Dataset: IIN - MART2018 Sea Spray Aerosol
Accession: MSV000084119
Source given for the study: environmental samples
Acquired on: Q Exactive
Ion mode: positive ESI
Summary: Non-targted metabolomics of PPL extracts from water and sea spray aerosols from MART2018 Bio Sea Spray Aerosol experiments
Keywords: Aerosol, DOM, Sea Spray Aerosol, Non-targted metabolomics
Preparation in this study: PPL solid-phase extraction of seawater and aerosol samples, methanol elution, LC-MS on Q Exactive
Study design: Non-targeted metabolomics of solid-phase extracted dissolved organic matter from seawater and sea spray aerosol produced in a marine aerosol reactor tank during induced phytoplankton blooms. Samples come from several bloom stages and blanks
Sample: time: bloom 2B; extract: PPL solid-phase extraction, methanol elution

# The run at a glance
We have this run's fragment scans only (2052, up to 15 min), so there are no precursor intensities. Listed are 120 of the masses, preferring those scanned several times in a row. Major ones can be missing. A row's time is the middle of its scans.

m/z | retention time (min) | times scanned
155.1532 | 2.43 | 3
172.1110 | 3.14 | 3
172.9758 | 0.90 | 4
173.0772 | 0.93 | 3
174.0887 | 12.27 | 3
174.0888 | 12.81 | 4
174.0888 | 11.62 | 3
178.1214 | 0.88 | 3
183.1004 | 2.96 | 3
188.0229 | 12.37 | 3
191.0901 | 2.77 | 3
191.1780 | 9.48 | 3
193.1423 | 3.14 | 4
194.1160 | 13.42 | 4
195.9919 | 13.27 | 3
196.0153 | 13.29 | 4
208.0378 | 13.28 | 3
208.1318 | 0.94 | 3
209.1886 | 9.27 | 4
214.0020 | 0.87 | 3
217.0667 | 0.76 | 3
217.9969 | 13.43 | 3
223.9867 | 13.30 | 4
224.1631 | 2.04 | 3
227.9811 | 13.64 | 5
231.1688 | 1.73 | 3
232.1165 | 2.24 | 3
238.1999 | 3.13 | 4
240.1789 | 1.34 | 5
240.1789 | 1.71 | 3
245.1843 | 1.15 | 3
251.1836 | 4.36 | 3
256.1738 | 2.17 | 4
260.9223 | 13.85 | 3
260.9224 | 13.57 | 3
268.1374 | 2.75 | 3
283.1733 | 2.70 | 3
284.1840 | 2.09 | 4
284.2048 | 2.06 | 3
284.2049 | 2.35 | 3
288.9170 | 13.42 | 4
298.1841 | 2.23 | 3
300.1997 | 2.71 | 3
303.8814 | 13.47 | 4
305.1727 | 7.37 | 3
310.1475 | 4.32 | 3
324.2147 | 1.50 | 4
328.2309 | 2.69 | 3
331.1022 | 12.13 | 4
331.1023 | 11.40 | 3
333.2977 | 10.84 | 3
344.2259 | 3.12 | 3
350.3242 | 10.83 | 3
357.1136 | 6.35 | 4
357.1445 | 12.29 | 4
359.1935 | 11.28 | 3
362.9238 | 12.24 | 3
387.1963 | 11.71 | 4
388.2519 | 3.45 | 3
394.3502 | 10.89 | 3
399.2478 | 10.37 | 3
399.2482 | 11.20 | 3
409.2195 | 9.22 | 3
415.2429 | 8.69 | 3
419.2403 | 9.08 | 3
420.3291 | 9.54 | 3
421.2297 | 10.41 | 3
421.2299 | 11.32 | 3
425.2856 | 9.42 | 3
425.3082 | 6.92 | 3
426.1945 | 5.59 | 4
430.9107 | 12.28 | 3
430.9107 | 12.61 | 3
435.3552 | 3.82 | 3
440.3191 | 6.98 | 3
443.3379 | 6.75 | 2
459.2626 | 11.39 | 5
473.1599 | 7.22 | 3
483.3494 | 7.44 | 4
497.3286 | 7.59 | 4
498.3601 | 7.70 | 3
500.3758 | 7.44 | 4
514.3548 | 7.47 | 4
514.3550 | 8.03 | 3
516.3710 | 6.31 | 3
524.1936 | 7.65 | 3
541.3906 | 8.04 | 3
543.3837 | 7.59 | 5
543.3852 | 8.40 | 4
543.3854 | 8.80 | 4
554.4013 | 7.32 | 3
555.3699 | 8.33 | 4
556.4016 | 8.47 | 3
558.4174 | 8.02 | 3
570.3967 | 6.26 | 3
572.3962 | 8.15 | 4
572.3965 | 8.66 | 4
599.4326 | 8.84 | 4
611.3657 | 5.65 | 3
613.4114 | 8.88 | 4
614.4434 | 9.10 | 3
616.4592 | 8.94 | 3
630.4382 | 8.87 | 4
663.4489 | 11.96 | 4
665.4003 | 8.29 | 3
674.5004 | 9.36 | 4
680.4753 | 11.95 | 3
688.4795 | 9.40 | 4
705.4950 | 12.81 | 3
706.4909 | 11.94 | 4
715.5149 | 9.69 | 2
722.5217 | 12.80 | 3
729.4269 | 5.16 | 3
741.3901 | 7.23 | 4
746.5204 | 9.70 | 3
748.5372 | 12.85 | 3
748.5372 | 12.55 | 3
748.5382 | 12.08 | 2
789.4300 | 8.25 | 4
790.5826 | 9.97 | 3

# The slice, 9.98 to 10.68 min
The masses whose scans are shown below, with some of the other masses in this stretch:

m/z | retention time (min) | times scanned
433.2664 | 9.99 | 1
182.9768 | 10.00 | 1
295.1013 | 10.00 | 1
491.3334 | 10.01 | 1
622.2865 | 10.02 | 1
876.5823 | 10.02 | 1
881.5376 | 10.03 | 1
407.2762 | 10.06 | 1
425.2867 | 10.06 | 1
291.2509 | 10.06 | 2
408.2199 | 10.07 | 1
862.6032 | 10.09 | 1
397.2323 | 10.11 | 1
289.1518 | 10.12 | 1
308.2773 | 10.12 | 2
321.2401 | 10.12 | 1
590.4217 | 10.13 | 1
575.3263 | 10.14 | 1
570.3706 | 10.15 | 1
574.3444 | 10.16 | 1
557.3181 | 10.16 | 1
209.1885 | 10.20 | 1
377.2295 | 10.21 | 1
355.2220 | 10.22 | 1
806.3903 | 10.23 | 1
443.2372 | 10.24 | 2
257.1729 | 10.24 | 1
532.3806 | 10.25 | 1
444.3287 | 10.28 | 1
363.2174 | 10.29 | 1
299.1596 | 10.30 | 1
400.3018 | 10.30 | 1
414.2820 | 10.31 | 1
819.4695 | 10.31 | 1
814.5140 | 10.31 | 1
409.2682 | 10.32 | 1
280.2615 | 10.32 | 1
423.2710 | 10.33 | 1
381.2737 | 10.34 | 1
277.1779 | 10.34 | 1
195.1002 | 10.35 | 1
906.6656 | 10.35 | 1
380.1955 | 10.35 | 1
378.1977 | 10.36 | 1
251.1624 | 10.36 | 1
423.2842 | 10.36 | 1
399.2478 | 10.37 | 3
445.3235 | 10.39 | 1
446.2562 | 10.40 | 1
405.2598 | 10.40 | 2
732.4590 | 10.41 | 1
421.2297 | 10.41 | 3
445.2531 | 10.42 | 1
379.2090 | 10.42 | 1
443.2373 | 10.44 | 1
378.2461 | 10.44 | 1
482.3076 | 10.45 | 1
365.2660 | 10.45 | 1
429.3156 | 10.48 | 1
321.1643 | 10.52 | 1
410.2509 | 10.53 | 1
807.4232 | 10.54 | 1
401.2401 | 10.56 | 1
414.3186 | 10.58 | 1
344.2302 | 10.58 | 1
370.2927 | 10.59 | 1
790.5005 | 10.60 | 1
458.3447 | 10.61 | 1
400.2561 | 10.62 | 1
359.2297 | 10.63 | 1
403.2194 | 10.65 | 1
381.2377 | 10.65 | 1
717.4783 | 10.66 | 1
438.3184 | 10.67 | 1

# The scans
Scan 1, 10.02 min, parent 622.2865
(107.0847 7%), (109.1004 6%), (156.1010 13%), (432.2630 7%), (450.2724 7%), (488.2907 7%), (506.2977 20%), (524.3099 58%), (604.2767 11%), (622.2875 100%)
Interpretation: Neutral losses: H2O to 604.2767, H3PO4 to 524.3099. Fragments with one fitting formula: 156.1010 C8H14NO2+, 109.1004 C8H13+, 107.0847 C8H11+.

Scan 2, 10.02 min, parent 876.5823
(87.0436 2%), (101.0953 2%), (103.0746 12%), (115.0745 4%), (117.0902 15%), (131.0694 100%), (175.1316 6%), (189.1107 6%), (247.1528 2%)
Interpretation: Fragments with one fitting formula: 131.0694 C6H11O3+, 117.0902 C6H13O2+, 103.0746 C5H11O2+.

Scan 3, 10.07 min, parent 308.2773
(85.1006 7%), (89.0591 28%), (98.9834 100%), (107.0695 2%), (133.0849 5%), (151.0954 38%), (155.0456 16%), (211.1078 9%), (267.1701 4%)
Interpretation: Ion C16H38NO4+, likely [M+NH4]+ of C16H34O4; structure open. Much of the strong signal is not assigned to this ion.

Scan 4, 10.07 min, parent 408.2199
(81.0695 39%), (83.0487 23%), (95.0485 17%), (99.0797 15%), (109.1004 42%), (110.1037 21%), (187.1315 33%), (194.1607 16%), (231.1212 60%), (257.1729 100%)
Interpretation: Ranked ion formulas (unconfirmed): C18H34NO9+, score 0.57. The first would be C18H30O9 as [M+NH4]+. Under C18H34NO9+: assigned ions: 257.1729 C14H25O4+, 231.1212 C11H19O5+, 187.1315 C10H19O3+, 109.1004 C8H13+, 99.0797 C6H11O+, 95.0485 C6H7O+, 83.0487 C5H7O+, 81.0695 C6H9+.

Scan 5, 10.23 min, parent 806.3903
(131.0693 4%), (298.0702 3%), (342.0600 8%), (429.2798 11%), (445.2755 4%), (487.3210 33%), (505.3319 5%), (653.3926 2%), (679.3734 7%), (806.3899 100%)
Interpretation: Fragments with one fitting formula: 131.0693 C6H11O3+.

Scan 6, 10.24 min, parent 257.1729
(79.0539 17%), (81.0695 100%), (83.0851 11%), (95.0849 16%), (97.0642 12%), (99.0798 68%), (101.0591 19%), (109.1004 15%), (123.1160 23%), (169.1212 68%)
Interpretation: Ranked ion formulas (unconfirmed): C14H25O4+, score 0.84. Under C14H25O4+: fragment formulas: 169.1212 C10H17O2+, 123.1160 C9H15+, 109.1004 C8H13+, 101.0591 C5H9O2+, 99.0798 C6H11O+, 97.0642 C6H9O+, 95.0849 C7H11+, 83.0851 C6H11+, 81.0695 C6H9+, 79.0539 C6H7+. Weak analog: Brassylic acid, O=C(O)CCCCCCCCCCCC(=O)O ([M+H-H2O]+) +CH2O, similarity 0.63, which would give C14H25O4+.

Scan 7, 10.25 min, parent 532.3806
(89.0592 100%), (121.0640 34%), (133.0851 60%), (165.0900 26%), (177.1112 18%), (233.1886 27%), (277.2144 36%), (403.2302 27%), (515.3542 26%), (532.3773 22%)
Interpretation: [M+NH4]+ of C28H50O8, probably CC(C)(C)CC(C)(C)c1ccc(OCCOCCOCCOCCOCCOCCOCCO)cc1. (p = 0.77). Likely class: Benzene and substituted derivatives.
Annotated peaks:
- m/z 121.0640 C8H9O+
- m/z 165.0900 C10H13O2+
- m/z 233.1886 C16H25O+
- m/z 277.2144 C18H29O2+
- m/z 403.2302 C20H35O8+
- m/z 515.3542 C28H51O8+ (loss of NH3)
- m/z 532.3773 C28H54NO8+ precursor
Candidates for C28H50O8 [M+NH4]+, with the chance of each:
- CC(C)(C)CC(C)(C)c1ccc(OCCOCCOCCOCCOCCOCCOCCO)cc1 0.77
- not listed 0.23

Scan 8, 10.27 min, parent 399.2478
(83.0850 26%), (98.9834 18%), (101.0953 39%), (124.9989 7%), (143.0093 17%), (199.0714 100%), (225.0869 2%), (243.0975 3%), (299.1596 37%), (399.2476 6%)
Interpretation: Neutral formula C18H39O7P ([M+H]+); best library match Tri(butoxyethyl)phosphate, SMILES CCCCOCCOP(=O)(OCCOCCCC)OCCOCCCC. Isomers are not excluded. (Organic acids and derivatives / Organic phosphoric acids and derivatives).
Annotated peaks:
- m/z 83.0850 C6H11+
- m/z 98.9834 H4O4P+
- m/z 101.0953 C6H13O+
- m/z 124.9989 C2H6O4P+
- m/z 143.0093 C2H8O5P+
- m/z 199.0714 C6H16O5P+
- m/z 225.0869 C8H18O5P+
- m/z 243.0975 C8H20O6P+
- m/z 299.1596 C12H28O6P+
- m/z 399.2476 C18H40O7P+ precursor

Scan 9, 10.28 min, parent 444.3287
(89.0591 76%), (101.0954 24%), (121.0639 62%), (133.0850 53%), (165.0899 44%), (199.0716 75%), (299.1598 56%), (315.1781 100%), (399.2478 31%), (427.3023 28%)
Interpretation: Tentatively CC(C)(C)CC(C)(C)c1ccc(OCCOCCOCCOCCOCCO)cc1 or a related isomer (C24H42O6, [M+NH4]+). (p = 0.52). Likely class: Benzene and substituted derivatives.
Annotated peaks:
- m/z 101.0954 C6H13O+
- m/z 121.0639 C8H9O+
- m/z 165.0899 C10H13O2+
- m/z 315.1781 C16H27O6+
- m/z 427.3023 C24H43O6+ (loss of NH3)
Candidates for C24H42O6 [M+NH4]+, with the chance of each:
- CC(C)(C)CC(C)(C)c1ccc(OCCOCCOCCOCCOCCO)cc1 0.35
- not listed 0.65

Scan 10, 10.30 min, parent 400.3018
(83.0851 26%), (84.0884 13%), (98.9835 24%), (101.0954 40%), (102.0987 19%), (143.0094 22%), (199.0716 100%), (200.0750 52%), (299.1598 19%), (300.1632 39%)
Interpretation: The ion is C22H42NO5+. A better scan would help confirm this. Much of the strong signal is not assigned to this ion.

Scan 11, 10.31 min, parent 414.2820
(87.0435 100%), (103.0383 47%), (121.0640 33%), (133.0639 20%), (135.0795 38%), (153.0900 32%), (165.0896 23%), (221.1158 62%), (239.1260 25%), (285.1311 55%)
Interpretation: Ion formula probably C22H40NO6+. (p = 0.65).
Annotated peaks:
- m/z 87.0435 C4H7O2+
- m/z 103.0383 C4H7O3+
- m/z 121.0640 C8H9O+
- m/z 133.0639 C9H9O+
- m/z 135.0795 C9H11O+
- m/z 153.0900 C9H13O2+
- m/z 165.0896 C10H13O2+
- m/z 221.1158 C13H17O3+
- m/z 239.1260 C13H19O4+
- m/z 285.1311 C14H21O6+

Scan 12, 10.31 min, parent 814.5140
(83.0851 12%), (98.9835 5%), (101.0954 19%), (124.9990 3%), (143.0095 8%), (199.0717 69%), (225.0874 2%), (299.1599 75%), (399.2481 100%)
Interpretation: Elutes with scan 8, and the two masses fit one molecule, C18H39O7P, as [M+H]+ there and [2M+NH4]+ here. [2M+NH4]+ of C18H39O7P, probably Tri(butoxyethyl)phosphate, CCCCOCCOP(=O)(OCCOCCCC)OCCOCCCC. This ion alone may not settle the call. (p = 0.82).
Annotated peaks:
- m/z 83.0851 C6H11+
- m/z 98.9835 H4O4P+
- m/z 101.0954 C6H13O+
- m/z 143.0095 C2H8O5P+
- m/z 199.0717 C6H16O5P+
- m/z 299.1599 C12H28O6P+
- m/z 399.2481 C18H40O7P+

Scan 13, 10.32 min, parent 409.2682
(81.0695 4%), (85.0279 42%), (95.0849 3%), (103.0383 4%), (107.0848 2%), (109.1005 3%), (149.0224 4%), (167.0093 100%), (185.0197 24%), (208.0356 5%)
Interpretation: Ion formula probably C20H42O6P+. (p = 0.65).
Annotated peaks:
- m/z 81.0695 C6H9+
- m/z 85.0279 C4H5O2+
- m/z 103.0383 C4H7O3+
- m/z 167.0093 C4H8O5P+
- m/z 185.0197 C4H10O6P+

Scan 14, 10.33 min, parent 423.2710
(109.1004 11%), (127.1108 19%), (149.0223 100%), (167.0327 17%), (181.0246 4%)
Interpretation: Ion formula probably C24H39O6+. (p = 0.68).
Annotated peaks:
- m/z 109.1004 C8H13+
- m/z 127.1108 C8H15O+
- m/z 149.0223 C8H5O3+
- m/z 167.0327 C8H7O4+

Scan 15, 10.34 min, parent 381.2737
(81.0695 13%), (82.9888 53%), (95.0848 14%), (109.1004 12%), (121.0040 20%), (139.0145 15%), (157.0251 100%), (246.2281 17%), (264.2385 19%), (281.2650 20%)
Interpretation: Fragments with one fitting formula: 109.1004 C8H13+, 95.0848 C7H11+, 81.0695 C6H9+. Ranked ion formulas (unconfirmed): C19H42O5P+, score 0.15.

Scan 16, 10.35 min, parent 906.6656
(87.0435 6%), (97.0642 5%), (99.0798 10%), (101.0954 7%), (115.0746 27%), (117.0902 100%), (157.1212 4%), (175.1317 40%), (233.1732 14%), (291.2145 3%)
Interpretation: [M+NH4]+ of C45H92O16, probably CC(O)COC(C)COC(C)COC(C)COC(C)COC(C)COC(C)COC(C)COC(C)COC(C)COC(C)COC(C)COC(C)COC(C)COC(C)CO. (p = 0.77). Likely class: Organooxygen compounds.
Annotated peaks:
- m/z 87.0435 C4H7O2+
- m/z 97.0642 C6H9O+
- m/z 99.0798 C6H11O+
- m/z 101.0954 C6H13O+
- m/z 115.0746 C6H11O2+
- m/z 117.0902 C6H13O2+
- m/z 157.1212 C9H17O2+
- m/z 175.1317 C9H19O3+
- m/z 233.1732 C12H25O4+
Candidates for C45H92O16 [M+NH4]+, with the chance of each:
- CC(O)COC(C)COC(C)COC(C)COC(C)COC(C)COC(C)COC(C)COC(C)COC(C)COC(C)COC(C)COC(C)COC(C)COC(C)CO 0.77
- not listed 0.23

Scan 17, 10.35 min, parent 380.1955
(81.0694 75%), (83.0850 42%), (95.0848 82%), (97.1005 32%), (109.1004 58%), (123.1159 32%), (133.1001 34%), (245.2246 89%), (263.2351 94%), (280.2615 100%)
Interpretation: Fragments with one fitting formula: 133.1001 C10H13+, 123.1159 C9H15+, 109.1004 C8H13+, 97.1005 C7H13+, 95.0848 C7H11+, 83.0850 C6H11+, 81.0694 C6H9+.

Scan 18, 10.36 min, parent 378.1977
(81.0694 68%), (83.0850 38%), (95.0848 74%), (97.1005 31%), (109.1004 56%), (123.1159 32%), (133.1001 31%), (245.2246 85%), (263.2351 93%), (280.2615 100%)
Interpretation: Fragments with one fitting formula: 133.1001 C10H13+, 123.1159 C9H15+, 109.1004 C8H13+, 97.1005 C7H13+, 95.0848 C7H11+, 83.0850 C6H11+, 81.0694 C6H9+.

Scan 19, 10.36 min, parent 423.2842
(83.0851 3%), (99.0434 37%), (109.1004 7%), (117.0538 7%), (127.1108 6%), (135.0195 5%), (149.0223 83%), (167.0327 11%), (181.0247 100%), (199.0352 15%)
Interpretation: Ranked ion formulas (unconfirmed): C21H44O6P+, score 0.70; C26H40NaO3+, score 0.11. The first would be C21H43O6P as [M+H]+. Under C21H44O6P+: peaks explained: 199.0352 C5H12O6P+, 181.0247 C5H10O5P+, 135.0195 C4H8O3P+, 127.1108 C8H15O+, 117.0538 C5H9O3+, 109.1004 C8H13+, 99.0434 C5H7O2+.

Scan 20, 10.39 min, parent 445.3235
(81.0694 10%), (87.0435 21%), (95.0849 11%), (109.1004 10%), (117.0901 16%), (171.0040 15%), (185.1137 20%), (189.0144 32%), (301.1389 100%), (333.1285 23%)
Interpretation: Ion formula probably C23H45N2O6+. A better scan would help confirm this.

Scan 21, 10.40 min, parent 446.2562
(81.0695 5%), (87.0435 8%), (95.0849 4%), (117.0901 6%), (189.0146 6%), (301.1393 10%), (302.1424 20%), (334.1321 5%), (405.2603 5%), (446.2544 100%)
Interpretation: Fragments with one fitting formula: 117.0901 C6H13O2+, 95.0849 C7H11+, 87.0435 C4H7O2+, 81.0695 C6H9+.

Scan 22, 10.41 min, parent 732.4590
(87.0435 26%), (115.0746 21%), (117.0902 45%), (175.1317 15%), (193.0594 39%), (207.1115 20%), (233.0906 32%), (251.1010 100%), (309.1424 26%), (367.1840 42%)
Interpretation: Ranked ion formulas (unconfirmed): C36H66N3O12+, score 0.70. Under C36H66N3O12+: assigned ions: 367.1840 C18H27N2O6+, 309.1424 C15H21N2O5+, 251.1010 C12H15N2O4+, 233.0906 C12H13N2O3+, 207.1115 C11H15N2O2+, 193.0594 C9H9N2O3+, 175.1317 C9H19O3+, 117.0902 C6H13O2+, 115.0746 C6H11O2+, 87.0435 C4H7O2+.

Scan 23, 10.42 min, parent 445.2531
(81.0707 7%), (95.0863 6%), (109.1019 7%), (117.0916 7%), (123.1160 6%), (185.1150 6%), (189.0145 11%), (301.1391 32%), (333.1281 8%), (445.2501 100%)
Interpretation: Fragments with one fitting formula: 123.1160 C9H15+.

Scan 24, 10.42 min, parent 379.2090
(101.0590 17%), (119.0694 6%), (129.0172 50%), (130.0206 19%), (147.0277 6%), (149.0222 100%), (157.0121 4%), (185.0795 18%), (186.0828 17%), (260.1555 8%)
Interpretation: Ion C21H31O6+, likely [M+H]+ of C21H30O6; structure open. This ion alone may not settle the call. (p = 0.85).
Annotated peaks:
- m/z 101.0590 C5H9O2+
- m/z 119.0694 C5H11O3+
- m/z 129.0172 C5H5O4+
- m/z 147.0277 C5H7O5+
- m/z 149.0222 C8H5O3+
- m/z 185.0795 C9H13O4+

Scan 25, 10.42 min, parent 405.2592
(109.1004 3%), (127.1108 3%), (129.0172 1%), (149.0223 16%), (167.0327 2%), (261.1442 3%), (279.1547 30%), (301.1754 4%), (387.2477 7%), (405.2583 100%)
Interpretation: Neutral losses: H2O to 387.2477. Fragments with one fitting formula: 127.1108 C8H15O+, 109.1004 C8H13+. Ranked ion formulas (unconfirmed): C22H38NaO5+, score 0.17.

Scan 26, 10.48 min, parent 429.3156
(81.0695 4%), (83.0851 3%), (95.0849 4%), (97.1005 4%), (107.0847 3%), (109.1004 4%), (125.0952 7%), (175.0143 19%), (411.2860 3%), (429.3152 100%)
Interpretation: Fragments with one fitting formula: 125.0952 C8H13O+, 109.1004 C8H13+, 107.0847 C8H11+, 97.1005 C7H13+, 95.0849 C7H11+, 83.0851 C6H11+, 81.0695 C6H9+. Ranked ion formulas (unconfirmed): C22H46NaO6+, score 0.12.

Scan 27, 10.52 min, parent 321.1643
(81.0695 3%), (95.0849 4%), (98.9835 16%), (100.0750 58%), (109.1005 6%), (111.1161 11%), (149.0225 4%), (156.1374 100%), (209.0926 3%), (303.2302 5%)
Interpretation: Ion formula probably C16H26NaO5+. The call may need more than this one scan. Much of the strong signal is not assigned to this ion.

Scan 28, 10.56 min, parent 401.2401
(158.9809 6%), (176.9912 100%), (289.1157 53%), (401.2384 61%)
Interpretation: Ion C19H39NaO5P+, likely [M+Na]+ of C19H39O5P; structure open. (p = 0.74).
Annotated peaks:
- m/z 158.9809 C3H5NaO4P+
- m/z 176.9912 C3H7NaO5P+
- m/z 289.1157 C11H23NaO5P+
- m/z 401.2384 C19H39NaO5P+ precursor

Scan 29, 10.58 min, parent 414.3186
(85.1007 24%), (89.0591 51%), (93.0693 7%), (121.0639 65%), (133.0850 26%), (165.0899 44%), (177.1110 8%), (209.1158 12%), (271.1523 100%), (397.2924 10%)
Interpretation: Ion C23H44NO5+, likely [M+NH4]+ of C23H40O5; structure open. (p = 1.00).
Annotated peaks:
- m/z 85.1007 C6H13+
- m/z 93.0693 C7H9+
- m/z 121.0639 C8H9O+
- m/z 165.0899 C10H13O2+
- m/z 209.1158 C12H17O3+
- m/z 271.1523 C14H23O5+
- m/z 397.2924 C23H41O5+ (loss of NH3)

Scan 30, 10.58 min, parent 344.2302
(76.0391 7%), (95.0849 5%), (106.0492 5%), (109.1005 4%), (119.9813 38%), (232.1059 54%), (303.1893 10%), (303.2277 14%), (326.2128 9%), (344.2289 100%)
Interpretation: Fragments with one fitting formula: 109.1005 C8H13+, 106.0492 C3H8NO3+, 95.0849 C7H11+, 76.0391 C2H6NO2+.

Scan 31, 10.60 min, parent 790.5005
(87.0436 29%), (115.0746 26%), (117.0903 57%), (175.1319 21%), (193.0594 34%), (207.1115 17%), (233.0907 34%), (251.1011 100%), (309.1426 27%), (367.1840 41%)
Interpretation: Fragments with one fitting formula: 117.0903 C6H13O2+, 115.0746 C6H11O2+, 87.0436 C4H7O2+.

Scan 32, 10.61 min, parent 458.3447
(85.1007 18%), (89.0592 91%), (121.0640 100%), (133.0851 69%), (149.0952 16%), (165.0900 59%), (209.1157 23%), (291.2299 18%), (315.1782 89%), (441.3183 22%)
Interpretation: Ion C25H48NO6+, likely [M+NH4]+ of C25H44O6; structure open. (p = 0.98). Likely class: Benzene and substituted derivatives.
Annotated peaks:
- m/z 85.1007 C6H13+
- m/z 121.0640 C8H9O+
- m/z 149.0952 C10H13O+
- m/z 165.0900 C10H13O2+
- m/z 209.1157 C12H17O3+
- m/z 315.1782 C16H27O6+
- m/z 441.3183 C25H45O6+ (loss of NH3)
Candidates for C25H44O6 [M+NH4]+, with the chance of each:
- CCCCCCC(C)(C)c1ccc(OCCOCCOCCOCCOCCO)cc1 0.28
- CCCCCCCCCc1ccc(OCCOCCOCCOCCOCCO)cc1 0.14
- not listed 0.58

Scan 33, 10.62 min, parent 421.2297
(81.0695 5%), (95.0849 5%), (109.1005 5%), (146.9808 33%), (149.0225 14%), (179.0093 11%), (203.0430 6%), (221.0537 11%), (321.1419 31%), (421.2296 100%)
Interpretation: This mass peaks at the same time as that of scan 8, and together they fit one molecule, C18H39O7P, as [M+H]+ there and [M+Na]+ here. [M+Na]+ of C18H39O7P, probably Tri(butoxyethyl)phosphate, CCCCOCCOP(=O)(OCCOCCCC)OCCOCCCC. (p = 0.77). Likely class: Organic phosphoric acids and derivatives.
Annotated peaks:
- m/z 81.0695 C6H9+
- m/z 95.0849 C7H11+
- m/z 109.1005 C8H13+
- m/z 146.9808 C2H5NaO4P+
- m/z 203.0430 C6H13NaO4P+
- m/z 221.0537 C6H15NaO5P+
- m/z 321.1419 C12H27NaO6P+
- m/z 421.2296 C18H39NaO7P+ precursor
Candidates for C18H39O7P [M+Na]+, with the chance of each:
- Tri(butoxyethyl)phosphate, CCCCOCCOP(=O)(OCCOCCCC)OCCOCCCC 0.77
- tris(6-hydroxyhexyl) phosphate, O=P(OCCCCCCO)(OCCCCCCO)OCCCCCCO 0.04
- tris[2-(2-methylpropoxy)ethyl] phosphate, CC(C)COCCOP(=O)(OCCOCC(C)C)OCCOCC(C)C 0.04
- not listed 0.15

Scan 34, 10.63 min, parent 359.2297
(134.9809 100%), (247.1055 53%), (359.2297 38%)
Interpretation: Ion C17H37NaO4P+, likely [M+Na]+ of C17H37O4P; structure open. (p = 0.79).
Annotated peaks:
- m/z 134.9809 CH5NaO4P+
- m/z 247.1055 C9H21NaO4P+
- m/z 359.2297 C17H37NaO4P+ precursor
Candidates for C17H37O4P [M+Na]+, with the chance of each:
- methyl bis(2,4,4-trimethylpentyl) phosphate, COP(=O)(OCC(C)CC(C)(C)C)OCC(C)CC(C)(C)C 0.10
- methyl dioctyl phosphate, CCCCCCCCOP(=O)(OC)OCCCCCCCC 0.04
- methyl dioctan-2-yl phosphate, CCCCCCC(C)OP(=O)(OC)OC(C)CCCCCC 0.03
- not listed 0.83

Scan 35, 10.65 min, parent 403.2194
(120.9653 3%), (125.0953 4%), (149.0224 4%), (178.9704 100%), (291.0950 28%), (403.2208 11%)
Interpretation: Ion formula probably C18H37NaO6P+. (p = 0.69).
Annotated peaks:
- m/z 178.9704 C2H5NaO6P+
- m/z 291.0950 C10H21NaO6P+
- m/z 403.2208 C18H37NaO6P+ precursor
Candidates for C18H37O6P [M+Na]+, with the chance of each:
- 2-[bis(2-ethylhexoxy)phosphoryloxy]acetic acid, CCCCC(CC)COP(=O)(OCC(=O)O)OCC(CC)CCCC 0.34
- not listed 0.66

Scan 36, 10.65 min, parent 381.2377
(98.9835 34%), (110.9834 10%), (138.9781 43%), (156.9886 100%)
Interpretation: Ion C18H38O6P+, likely [M+H]+ of C18H37O6P; structure open. (p = 0.88).
Annotated peaks:
- m/z 98.9835 H4O4P+
- m/z 110.9834 CH4O4P+
- m/z 138.9781 C2H4O5P+
- m/z 156.9886 C2H6O6P+
Candidates for C18H37O6P [M+H]+, with the chance of each:
- CCCCCCCCCCCCCCCCOC(=O)COP(=O)(O)O (in silico) 0.08
- 2-[hexadecoxy(hydroxy)phosphoryl]oxyacetic acid, CCCCCCCCCCCCCCCCOP(=O)(O)OCC(=O)O 0.03
- not listed 0.89

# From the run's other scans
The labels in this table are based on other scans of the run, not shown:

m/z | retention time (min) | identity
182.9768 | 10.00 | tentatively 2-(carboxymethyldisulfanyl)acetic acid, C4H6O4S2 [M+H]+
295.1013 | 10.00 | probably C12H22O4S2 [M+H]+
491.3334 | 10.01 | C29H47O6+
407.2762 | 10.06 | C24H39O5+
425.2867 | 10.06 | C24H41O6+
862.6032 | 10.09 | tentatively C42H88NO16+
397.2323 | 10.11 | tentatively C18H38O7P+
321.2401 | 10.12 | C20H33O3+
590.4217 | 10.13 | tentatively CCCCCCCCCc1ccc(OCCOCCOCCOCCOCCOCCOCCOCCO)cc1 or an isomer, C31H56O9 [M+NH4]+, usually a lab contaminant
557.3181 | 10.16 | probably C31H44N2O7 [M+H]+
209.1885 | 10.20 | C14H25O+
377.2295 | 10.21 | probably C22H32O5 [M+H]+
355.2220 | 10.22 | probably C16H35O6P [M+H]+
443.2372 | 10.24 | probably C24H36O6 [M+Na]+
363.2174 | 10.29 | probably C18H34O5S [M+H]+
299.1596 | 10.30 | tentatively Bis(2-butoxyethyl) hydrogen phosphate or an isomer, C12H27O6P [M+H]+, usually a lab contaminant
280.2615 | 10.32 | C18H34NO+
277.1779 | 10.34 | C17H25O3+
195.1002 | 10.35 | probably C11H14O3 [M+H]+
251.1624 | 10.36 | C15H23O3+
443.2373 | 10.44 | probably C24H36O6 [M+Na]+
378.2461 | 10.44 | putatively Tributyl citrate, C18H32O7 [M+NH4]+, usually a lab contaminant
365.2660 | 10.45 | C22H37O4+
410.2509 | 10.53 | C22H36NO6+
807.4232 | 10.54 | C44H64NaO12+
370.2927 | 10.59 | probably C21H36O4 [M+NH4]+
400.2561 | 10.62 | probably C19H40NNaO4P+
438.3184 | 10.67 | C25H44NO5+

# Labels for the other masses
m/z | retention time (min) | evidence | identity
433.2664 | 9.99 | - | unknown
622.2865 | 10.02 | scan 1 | unknown
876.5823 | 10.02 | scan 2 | unknown
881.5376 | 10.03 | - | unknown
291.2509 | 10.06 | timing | probably [M+H]+ of the molecule that gives 308.2773 (C16H34O4)
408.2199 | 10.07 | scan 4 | unknown
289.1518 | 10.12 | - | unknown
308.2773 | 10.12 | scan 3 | probably C16H34O4 [M+NH4]+ (the spectrum may be mixed)
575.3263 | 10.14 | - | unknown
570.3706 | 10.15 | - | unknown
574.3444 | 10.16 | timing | probably [M+NH4]+ of the molecule that gives 557.3181 (C31H44N2O7)
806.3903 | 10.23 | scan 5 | unknown
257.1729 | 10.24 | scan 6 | unknown
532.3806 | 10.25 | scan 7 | likely CC(C)(C)CC(C)(C)c1ccc(OCCOCCOCCOCCOCCOCCOCCO)cc1, C28H50O8 [M+NH4]+, usually a lab contaminant
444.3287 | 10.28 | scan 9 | tentatively CC(C)(C)CC(C)(C)c1ccc(OCCOCCOCCOCCOCCO)cc1 or an isomer, C24H42O6 [M+NH4]+, usually a lab contaminant
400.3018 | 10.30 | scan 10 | probably C22H42NO5+ (the spectrum may be mixed)
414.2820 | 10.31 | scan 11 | tentatively C22H40NO6+
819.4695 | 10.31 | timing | probably [2M+Na]+ of the molecule that gives 399.2478 (putatively Tri(butoxyethyl)phosphate), usually a lab contaminant
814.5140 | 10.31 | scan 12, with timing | probably [2M+NH4]+ of the molecule that gives 399.2478 (putatively Tri(butoxyethyl)phosphate), usually a lab contaminant
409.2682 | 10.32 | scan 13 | tentatively C20H42O6P+
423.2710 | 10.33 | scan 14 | tentatively C24H39O6+
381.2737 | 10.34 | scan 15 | unknown
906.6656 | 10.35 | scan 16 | likely CC(O)COC(C)COC(C)COC(C)COC(C)COC(C)COC(C)COC(C)COC(C)COC(C)COC(C)COC(C)COC(C)COC(C)COC(C)CO, C45H92O16 [M+NH4]+, usually a lab contaminant
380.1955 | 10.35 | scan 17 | unknown
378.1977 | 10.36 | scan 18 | unknown
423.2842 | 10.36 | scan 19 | unknown
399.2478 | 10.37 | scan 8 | putatively Tri(butoxyethyl)phosphate, C18H39O7P [M+H]+, usually a lab contaminant
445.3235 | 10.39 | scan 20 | tentatively C23H45N2O6+
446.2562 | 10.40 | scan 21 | unknown
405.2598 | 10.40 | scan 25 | unknown
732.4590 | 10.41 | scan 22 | unknown
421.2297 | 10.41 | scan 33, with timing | probably [M+Na]+ of the molecule that gives 399.2478 (putatively Tri(butoxyethyl)phosphate), usually a lab contaminant
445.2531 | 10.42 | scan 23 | unknown
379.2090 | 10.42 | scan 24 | probably C21H30O6 [M+H]+
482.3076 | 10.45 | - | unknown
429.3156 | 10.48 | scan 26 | unknown
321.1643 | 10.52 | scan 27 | tentatively C16H26NaO5+ (the spectrum may be mixed)
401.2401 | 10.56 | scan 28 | probably C19H39O5P [M+Na]+
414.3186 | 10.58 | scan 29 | probably C23H40O5 [M+NH4]+
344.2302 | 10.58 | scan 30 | unknown
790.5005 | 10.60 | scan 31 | unknown
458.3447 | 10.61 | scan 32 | probably C25H44O6 [M+NH4]+
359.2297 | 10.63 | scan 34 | probably C17H37O4P [M+Na]+
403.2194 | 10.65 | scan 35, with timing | probably [M+Na]+ of the molecule that gives 381.2377 (C18H37O6P)
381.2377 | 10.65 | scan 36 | probably C18H37O6P [M+H]+
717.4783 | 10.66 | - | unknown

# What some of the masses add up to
- At 10.12 min, 2 masses probably come from one molecule, C16H34O4: 308.2773 [M+NH4]+ and 291.2509 [M+H]+.
- At 10.16 min, 2 masses probably come from one molecule, C31H44N2O7: 557.3181 [M+H]+ and 574.3444 [M+NH4]+.
- At 10.37 min, 4 masses probably come from one molecule, putatively Tri(butoxyethyl)phosphate (C18H39O7P), usually a lab contaminant: 399.2478 [M+H]+, 421.2297 [M+Na]+, 819.4695 [2M+Na]+ and 814.5140 [2M+NH4]+.
- At 10.65 min, 2 masses probably come from one molecule, C18H37O6P: 381.2377 [M+H]+ and 403.2194 [M+Na]+.